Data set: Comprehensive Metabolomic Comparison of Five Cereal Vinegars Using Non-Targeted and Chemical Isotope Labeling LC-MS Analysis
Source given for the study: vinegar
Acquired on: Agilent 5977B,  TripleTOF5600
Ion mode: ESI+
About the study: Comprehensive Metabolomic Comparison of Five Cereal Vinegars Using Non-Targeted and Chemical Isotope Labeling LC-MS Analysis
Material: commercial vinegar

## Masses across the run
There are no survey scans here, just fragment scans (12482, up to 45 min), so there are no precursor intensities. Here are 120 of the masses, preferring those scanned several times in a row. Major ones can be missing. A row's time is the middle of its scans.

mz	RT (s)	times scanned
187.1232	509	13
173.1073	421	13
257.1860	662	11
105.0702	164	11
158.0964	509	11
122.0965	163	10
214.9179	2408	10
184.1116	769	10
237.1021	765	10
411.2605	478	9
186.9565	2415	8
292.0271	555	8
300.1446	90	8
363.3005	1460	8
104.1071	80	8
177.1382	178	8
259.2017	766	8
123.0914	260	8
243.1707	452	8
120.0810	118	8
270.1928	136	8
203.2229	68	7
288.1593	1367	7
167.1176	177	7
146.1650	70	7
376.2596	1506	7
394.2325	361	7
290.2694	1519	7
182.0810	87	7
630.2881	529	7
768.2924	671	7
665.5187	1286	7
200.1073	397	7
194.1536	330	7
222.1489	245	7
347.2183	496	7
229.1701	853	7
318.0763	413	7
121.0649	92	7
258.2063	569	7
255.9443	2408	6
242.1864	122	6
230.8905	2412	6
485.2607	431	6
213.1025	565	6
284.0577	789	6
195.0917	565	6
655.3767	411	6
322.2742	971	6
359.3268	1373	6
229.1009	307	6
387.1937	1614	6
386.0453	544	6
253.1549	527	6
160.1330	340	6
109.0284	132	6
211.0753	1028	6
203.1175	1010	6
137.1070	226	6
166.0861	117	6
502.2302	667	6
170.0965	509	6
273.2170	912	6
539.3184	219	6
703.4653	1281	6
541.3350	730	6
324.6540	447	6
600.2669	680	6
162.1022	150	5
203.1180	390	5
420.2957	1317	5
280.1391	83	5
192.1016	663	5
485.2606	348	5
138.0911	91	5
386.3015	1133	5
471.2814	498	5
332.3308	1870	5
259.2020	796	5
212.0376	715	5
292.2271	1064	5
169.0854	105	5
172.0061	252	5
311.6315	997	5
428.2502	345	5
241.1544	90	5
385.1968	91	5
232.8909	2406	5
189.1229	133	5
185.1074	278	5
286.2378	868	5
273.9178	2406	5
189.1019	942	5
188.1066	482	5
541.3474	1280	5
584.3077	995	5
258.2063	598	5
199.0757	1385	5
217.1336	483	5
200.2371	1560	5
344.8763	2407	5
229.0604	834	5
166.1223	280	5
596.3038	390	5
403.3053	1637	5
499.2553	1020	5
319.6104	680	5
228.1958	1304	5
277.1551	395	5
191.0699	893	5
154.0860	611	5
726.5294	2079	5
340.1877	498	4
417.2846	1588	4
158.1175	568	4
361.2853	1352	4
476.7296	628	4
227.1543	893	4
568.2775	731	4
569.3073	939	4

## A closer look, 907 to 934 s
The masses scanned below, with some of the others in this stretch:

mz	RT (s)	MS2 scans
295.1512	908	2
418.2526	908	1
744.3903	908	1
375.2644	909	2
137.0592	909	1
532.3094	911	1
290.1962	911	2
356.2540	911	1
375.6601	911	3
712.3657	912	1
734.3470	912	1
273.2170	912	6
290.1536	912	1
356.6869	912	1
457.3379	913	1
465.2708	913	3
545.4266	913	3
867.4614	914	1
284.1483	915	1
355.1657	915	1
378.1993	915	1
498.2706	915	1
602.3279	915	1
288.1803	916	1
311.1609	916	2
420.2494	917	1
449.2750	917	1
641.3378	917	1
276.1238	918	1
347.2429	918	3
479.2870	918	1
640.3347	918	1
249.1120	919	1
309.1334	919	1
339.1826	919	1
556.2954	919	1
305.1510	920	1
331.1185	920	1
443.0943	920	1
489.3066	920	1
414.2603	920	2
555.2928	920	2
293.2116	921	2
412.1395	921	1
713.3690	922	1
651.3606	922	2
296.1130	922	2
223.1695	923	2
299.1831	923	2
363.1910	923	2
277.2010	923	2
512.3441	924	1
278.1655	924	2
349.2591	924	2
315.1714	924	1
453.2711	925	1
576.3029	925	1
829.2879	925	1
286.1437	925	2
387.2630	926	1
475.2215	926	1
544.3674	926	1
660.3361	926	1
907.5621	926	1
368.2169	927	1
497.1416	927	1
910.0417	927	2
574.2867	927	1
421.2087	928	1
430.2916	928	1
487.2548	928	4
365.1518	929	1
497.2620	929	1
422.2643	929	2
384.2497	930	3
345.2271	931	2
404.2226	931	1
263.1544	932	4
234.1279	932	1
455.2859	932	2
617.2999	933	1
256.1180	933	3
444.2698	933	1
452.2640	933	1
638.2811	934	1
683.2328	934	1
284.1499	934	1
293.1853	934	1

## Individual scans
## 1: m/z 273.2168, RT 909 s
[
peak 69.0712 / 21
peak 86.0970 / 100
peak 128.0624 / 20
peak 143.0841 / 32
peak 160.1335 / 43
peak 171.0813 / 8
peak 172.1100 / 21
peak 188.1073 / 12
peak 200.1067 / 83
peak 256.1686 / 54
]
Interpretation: Likely formula C14H28N2O3 ([M+H]+, ion C14H29N2O3+). Likely class: Carboxylic acids and derivatives. This scan alone may not settle the call.
Fragment ions:
- 69.0712 C5H9+
- 86.0970 C5H12N+ (loss of C9H17NO3)
- 128.0624 C10H8+•
- 160.1335 C8H18NO2+ (loss of C6H11NO)

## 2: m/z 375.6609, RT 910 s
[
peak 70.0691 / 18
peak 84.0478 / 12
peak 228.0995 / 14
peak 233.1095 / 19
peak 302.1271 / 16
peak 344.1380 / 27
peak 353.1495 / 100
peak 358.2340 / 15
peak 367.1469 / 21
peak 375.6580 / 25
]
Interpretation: Not annotated.

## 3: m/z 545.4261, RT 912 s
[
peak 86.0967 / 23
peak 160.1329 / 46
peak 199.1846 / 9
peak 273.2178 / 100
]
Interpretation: Elutes with scan 1, and together they fit one molecule, C14H28N2O3, as [M+H]+ there and [2M+H]+ here. The ion is then C28H57N4O6+.
Fragment ions:
- 86.0967 C5H12N+
- 160.1329 C8H18NO2+
- 273.2178 C14H29N2O3+

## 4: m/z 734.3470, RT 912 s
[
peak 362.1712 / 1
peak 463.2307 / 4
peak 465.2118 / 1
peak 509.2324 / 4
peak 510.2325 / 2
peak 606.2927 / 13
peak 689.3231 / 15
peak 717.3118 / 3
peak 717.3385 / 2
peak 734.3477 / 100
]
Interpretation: Candidate ion formulas, none certain: C36H52N3O13+, score 0.14.

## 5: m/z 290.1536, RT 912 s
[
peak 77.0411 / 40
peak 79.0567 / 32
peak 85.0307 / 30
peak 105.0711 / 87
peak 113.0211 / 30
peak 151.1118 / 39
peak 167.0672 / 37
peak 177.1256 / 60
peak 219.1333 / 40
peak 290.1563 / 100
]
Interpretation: By mass alone: 105.0711 C8H9+.

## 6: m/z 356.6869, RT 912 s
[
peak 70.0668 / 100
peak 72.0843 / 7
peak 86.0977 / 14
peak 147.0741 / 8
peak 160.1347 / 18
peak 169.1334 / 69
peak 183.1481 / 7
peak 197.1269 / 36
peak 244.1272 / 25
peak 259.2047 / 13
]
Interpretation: By mass alone: 86.0977 C5H12N+.

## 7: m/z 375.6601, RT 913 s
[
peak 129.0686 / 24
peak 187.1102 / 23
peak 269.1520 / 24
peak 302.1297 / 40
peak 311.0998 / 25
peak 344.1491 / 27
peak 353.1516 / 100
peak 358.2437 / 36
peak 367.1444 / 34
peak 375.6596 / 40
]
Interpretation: Unknown.

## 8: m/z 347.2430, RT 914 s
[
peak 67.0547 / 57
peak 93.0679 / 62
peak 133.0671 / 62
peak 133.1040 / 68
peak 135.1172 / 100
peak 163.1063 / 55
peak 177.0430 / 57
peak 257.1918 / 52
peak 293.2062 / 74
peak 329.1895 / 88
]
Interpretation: Best ion formula, uncertain: C18H35O6+.

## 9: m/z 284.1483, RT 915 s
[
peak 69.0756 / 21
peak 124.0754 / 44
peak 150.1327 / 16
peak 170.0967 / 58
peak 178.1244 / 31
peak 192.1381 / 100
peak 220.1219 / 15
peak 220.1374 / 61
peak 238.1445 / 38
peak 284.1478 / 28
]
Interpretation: Neutral losses: CH2O2 to 238.1445. By mass alone: 170.0967 C12H12N+.

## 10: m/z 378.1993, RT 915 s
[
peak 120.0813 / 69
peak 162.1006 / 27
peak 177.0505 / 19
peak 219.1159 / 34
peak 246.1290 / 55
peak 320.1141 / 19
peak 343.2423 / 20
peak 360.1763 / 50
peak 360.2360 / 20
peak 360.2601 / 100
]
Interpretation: By mass alone: 120.0813 C8H10N+.

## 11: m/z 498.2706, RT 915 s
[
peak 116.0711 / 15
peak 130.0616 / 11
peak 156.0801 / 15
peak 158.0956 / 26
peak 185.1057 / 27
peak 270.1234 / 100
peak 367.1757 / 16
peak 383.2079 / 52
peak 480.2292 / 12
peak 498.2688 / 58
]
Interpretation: Likely formula C26H35N5O5 ([M+H]+, ion C26H36N5O5+). Likely class: Polypeptides.
Fragment ions:
- 116.0711 C5H10NO2+
- 130.0616 C4H8N3O2+
- 156.0801 C11H10N+
- 270.1234 C15H16N3O2+
- 367.1757 C20H23N4O3+ (loss of C6H13NO2)
- 383.2079 C21H27N4O3+ (loss of C5H9NO2)
- 498.2688 precursor

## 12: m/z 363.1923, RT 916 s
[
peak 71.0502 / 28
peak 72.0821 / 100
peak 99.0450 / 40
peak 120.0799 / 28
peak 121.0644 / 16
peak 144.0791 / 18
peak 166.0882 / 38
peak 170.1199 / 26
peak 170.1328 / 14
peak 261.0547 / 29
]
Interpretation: By mass alone: 99.0450 C5H7O2+, 72.0821 C4H10N+, 71.0502 C4H7O+.

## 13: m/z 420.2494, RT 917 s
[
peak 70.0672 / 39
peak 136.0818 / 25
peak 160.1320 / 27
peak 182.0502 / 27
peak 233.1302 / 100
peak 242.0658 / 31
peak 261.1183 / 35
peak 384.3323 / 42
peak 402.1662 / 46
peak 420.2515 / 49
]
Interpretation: Best ion formula, uncertain: C22H34N3O5+.

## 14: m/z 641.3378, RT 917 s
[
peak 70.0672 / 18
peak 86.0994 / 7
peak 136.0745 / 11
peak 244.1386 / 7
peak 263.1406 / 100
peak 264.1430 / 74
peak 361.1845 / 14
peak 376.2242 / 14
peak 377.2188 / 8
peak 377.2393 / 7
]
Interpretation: Likely formula C33H45N5O8 ([M+H]+, ion C33H46N5O8+). The selected precursor is its M+1 isotope peak.

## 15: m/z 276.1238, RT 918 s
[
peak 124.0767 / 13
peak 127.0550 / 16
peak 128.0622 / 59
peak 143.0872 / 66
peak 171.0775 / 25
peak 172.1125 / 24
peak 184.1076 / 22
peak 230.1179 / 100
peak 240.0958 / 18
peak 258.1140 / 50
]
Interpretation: Likely formula C15H17NO4 ([M+H]+, ion C15H18NO4+).
Fragment ions:
- 124.0767 C7H10NO+ (loss of C8H8O3)
- 127.0550 C10H7+ (loss of C5H11NO4)
- 128.0622 C10H8+•
- 172.1125 C12H14N+ (loss of C3H4O4)
- 230.1179 C14H16NO2+ (loss of CH2O2)
- 258.1140 C15H16NO3+ (loss of H2O)

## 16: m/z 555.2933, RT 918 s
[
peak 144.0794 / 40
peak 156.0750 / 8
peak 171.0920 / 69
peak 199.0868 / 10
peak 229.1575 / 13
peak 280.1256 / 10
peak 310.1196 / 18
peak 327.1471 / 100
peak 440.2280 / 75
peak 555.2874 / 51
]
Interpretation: By mass alone: 171.0920 C11H11N2+.

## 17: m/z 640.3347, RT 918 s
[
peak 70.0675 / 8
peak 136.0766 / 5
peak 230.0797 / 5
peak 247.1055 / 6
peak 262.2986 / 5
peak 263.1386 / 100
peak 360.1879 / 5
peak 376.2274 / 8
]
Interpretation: Likely formula C33H45N5O8 ([M+H]+, ion C33H46N5O8+).
Fragment ions:
- 136.0766 C8H10NO+
- 247.1055 C8H15N4O5+
- 360.1879 C14H26N5O6+
- 376.2274 C25H30NO2+

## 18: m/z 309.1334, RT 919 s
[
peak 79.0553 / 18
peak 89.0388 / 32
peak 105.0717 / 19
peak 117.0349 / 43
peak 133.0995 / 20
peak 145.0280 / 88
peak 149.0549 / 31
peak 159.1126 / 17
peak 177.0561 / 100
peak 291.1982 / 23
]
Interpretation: Likely formula C16H20O6 ([M+H]+, ion C16H21O6+). Likely class: Cinnamic acids and derivatives.
Structure candidates for C16H20O6 [M+H]+, most likely first:
- COc1cc(C=CC(=O)OCCCCCC(=O)O)ccc1O (13%)
- CCCCC(OC(=O)C=Cc1ccc(O)c(OC)c1)C(=O)O (11%)
- COc1cc(C=CC(=O)OC2COCC(O)C2C)ccc1O (9%)
- none of these (67%)
Fragment ions:
- 79.0553 C6H7+
- 89.0388 C7H5+
- 117.0349 C8H5O+ (loss of C8H16O5)
- 145.0280 C9H5O2+ (loss of C7H16O4)
- 177.0561 C10H9O3+ (loss of C6H12O3)

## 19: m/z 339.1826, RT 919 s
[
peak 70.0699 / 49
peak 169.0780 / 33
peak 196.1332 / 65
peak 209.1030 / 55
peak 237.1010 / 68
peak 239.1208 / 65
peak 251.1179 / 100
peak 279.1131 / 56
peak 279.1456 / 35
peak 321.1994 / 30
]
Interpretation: Unassigned.

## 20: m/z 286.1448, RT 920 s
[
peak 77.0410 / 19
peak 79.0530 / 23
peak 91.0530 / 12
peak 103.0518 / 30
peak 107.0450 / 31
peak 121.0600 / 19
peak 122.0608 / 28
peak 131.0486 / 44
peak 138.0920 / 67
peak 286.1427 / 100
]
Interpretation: By mass alone: 122.0608 C7H8NO+.

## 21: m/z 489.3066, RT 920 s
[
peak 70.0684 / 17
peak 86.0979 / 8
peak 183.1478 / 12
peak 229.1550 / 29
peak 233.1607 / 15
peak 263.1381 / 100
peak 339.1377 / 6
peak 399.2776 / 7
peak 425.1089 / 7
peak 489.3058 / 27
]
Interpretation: Likely formula C26H40N4O5 ([M+H]+, ion C26H41N4O5+).
Fragment ions:
- 229.1550 C11H21N2O3+
- 233.1607 C9H21N4O3+
- 263.1381 C14H19N2O3+
- 399.2776 C23H35N4O2+ (loss of C3H6O3)
- 489.3058 precursor

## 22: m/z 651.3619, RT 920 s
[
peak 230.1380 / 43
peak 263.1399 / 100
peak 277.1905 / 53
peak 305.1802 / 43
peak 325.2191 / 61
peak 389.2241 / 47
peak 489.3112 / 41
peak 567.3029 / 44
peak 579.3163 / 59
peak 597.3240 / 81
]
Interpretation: Neutral losses: C6H10O5 to 489.3112.

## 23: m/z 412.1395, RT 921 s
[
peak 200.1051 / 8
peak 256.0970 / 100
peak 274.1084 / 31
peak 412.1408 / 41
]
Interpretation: Candidate ion formulas, none certain: C17H27NNaO7S+, score 0.08.

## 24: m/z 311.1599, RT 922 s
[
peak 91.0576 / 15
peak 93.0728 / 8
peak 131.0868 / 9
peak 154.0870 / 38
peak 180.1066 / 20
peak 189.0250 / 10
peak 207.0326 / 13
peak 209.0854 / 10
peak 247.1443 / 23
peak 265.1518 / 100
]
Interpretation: Best ion formula, uncertain: C15H23N2O5+.

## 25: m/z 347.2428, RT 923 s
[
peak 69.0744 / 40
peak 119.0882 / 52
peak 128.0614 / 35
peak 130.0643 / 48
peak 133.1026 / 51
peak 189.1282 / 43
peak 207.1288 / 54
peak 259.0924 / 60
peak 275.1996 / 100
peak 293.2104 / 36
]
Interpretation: Likely formula C18H34O6 ([M+H]+, ion C18H35O6+).

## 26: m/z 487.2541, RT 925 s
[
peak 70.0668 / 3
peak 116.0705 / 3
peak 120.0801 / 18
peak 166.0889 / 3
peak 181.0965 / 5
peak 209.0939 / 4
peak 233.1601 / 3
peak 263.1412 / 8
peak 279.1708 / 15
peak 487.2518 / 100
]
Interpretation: By mass alone: 116.0705 C5H10NO2+.

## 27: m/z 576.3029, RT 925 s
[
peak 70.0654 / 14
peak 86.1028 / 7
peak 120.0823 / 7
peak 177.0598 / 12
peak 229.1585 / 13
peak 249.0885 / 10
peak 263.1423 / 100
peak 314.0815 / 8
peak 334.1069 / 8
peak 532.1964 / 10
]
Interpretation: By mass alone: 70.0654 C4H8N+.

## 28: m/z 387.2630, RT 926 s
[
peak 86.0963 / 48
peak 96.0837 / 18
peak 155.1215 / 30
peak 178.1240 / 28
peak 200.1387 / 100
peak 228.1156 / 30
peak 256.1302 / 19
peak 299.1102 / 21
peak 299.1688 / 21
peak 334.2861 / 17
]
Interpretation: By mass alone: 86.0963 C5H12N+.

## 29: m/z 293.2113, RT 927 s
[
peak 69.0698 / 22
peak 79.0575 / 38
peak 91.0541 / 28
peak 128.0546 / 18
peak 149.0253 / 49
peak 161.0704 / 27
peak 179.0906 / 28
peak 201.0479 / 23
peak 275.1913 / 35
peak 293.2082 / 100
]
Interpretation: By mass alone: 91.0541 C7H7+, 69.0698 C5H9+.

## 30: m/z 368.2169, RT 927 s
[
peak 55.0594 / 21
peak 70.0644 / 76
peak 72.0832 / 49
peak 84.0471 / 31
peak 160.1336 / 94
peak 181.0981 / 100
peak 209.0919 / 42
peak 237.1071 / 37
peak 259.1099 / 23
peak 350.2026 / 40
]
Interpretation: By mass alone: 70.0644 C4H8N+. Candidate ion formulas, none certain: C18H30N3O5+, score 0.39.

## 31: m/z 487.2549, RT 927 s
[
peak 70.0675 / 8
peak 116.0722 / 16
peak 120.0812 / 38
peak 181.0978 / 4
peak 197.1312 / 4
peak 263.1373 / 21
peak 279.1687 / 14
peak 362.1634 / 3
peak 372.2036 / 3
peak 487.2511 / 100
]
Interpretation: By mass alone: 120.0812 C8H10N+.

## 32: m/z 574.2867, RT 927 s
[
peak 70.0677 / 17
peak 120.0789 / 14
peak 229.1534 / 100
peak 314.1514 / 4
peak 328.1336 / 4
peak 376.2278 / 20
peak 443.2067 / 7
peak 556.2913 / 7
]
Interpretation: Likely formula C28H39N5O8 ([M+H]+, ion C28H40N5O8+).
Fragment ions:
- 314.1514 C17H20N3O3+
- 376.2278 C25H30NO2+ (loss of C3H10N4O6)

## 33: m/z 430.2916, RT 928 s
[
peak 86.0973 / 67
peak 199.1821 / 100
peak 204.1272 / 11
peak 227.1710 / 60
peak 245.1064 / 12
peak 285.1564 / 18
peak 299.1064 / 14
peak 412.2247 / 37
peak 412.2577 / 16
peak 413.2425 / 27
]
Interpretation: By mass alone: 86.0973 C5H12N+.

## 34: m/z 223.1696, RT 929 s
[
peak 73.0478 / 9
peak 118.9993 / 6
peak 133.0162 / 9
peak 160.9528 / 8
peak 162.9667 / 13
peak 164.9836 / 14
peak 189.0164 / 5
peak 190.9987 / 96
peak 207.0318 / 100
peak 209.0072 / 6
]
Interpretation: Best ion formula, uncertain: C14H23O2+. This ion alone may not settle the call. Some main peaks are unassigned, so the spectrum may be mixed.

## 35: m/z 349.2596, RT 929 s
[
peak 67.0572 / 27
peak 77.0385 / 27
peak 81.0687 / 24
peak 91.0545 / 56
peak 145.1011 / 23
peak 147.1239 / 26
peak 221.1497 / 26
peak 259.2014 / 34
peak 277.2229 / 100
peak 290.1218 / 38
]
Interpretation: Best ion formula, uncertain: C18H37O6+. Some main peaks are unassigned, so the spectrum may be mixed.

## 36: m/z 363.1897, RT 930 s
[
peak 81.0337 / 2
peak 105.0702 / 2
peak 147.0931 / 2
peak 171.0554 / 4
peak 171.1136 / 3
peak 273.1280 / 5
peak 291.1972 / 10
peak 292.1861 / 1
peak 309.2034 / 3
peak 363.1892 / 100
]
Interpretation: Ion formula C17H28N2NaO5+; adduct and structure open. This ion alone may not settle the call.

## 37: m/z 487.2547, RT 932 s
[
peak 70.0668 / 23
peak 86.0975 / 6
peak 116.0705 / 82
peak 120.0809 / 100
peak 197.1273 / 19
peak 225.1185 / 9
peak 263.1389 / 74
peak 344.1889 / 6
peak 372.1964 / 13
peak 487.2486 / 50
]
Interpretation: By mass alone: 120.0809 C8H10N+, 116.0705 C5H10NO2+, 86.0975 C5H12N+.

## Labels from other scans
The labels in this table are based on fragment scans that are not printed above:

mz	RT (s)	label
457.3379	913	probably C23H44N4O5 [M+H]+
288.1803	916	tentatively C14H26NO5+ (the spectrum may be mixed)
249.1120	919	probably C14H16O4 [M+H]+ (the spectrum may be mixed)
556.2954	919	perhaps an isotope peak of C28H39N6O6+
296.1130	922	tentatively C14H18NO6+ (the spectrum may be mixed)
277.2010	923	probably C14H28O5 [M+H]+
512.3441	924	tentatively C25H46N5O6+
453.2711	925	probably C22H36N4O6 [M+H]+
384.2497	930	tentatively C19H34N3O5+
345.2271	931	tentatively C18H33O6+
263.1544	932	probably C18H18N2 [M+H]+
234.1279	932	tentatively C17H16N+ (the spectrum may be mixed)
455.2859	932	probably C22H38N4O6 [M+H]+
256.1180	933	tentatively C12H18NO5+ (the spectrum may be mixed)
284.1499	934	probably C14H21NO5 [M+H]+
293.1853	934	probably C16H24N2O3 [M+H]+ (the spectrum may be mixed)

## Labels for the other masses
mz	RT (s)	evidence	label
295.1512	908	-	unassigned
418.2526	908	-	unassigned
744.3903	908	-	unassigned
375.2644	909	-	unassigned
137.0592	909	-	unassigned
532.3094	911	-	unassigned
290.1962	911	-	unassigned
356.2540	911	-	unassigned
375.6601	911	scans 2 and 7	unassigned
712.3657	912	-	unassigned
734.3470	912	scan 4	unassigned
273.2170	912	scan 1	probably C14H28N2O3 [M+H]+
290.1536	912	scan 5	unassigned
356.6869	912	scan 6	unassigned
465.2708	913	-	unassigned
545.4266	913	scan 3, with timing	probably [2M+H]+ of the molecule that gives 273.2170 (C14H28N2O3)
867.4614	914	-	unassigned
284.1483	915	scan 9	unassigned
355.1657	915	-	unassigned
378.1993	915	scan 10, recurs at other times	unassigned (perhaps background, or a peak's tail)
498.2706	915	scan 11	probably C26H35N5O5 [M+H]+
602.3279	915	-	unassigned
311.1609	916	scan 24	tentatively C15H23N2O5+
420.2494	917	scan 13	tentatively C22H34N3O5+
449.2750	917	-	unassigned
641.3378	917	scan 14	perhaps an isotope peak of C33H46N5O8+
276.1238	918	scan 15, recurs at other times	probably C15H17NO4 [M+H]+ (perhaps background, or a peak's tail)
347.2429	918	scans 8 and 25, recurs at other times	probably C18H34O6 [M+H]+ (perhaps background, or a peak's tail)
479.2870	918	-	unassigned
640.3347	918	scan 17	probably C33H45N5O8 [M+H]+
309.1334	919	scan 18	probably C16H20O6 [M+H]+
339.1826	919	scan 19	unassigned
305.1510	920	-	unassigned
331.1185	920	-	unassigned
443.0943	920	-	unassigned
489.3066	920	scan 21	probably C26H40N4O5 [M+H]+
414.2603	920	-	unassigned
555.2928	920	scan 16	unassigned
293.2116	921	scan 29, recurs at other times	unassigned (perhaps background, or a peak's tail)
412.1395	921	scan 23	unassigned
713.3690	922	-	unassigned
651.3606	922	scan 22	unassigned
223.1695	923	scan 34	tentatively C14H23O2+ (the spectrum may be mixed)
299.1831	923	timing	probably [M+Na]+ of the molecule that gives 277.2010 (C14H28O5)
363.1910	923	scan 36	probably C17H28N2NaO5+
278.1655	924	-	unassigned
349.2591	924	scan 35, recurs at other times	tentatively C18H37O6+ (the spectrum may be mixed) (perhaps background, or a peak's tail)
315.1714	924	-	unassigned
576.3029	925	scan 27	unassigned
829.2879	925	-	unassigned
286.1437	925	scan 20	unassigned
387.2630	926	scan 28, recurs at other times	unassigned (perhaps background, or a peak's tail)
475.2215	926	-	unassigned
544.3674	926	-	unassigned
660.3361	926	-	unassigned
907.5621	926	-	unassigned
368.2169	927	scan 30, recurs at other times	unassigned (perhaps background, or a peak's tail)
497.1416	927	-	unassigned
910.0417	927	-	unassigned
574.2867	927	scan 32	probably C28H39N5O8 [M+H]+
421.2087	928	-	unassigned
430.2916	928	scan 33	unassigned
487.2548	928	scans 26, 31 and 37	unassigned
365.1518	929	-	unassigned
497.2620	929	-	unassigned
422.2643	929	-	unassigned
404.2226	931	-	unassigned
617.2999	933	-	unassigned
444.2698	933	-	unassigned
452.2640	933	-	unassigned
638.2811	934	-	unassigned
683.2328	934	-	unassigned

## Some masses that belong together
- At 912 s, 2 masses probably come from one molecule, C14H28N2O3: 273.2170 [M+H]+ and 545.4266 [2M+H]+.
- At 923 s, 2 masses probably come from one molecule, C14H28O5: 277.2010 [M+H]+ and 299.1831 [M+Na]+.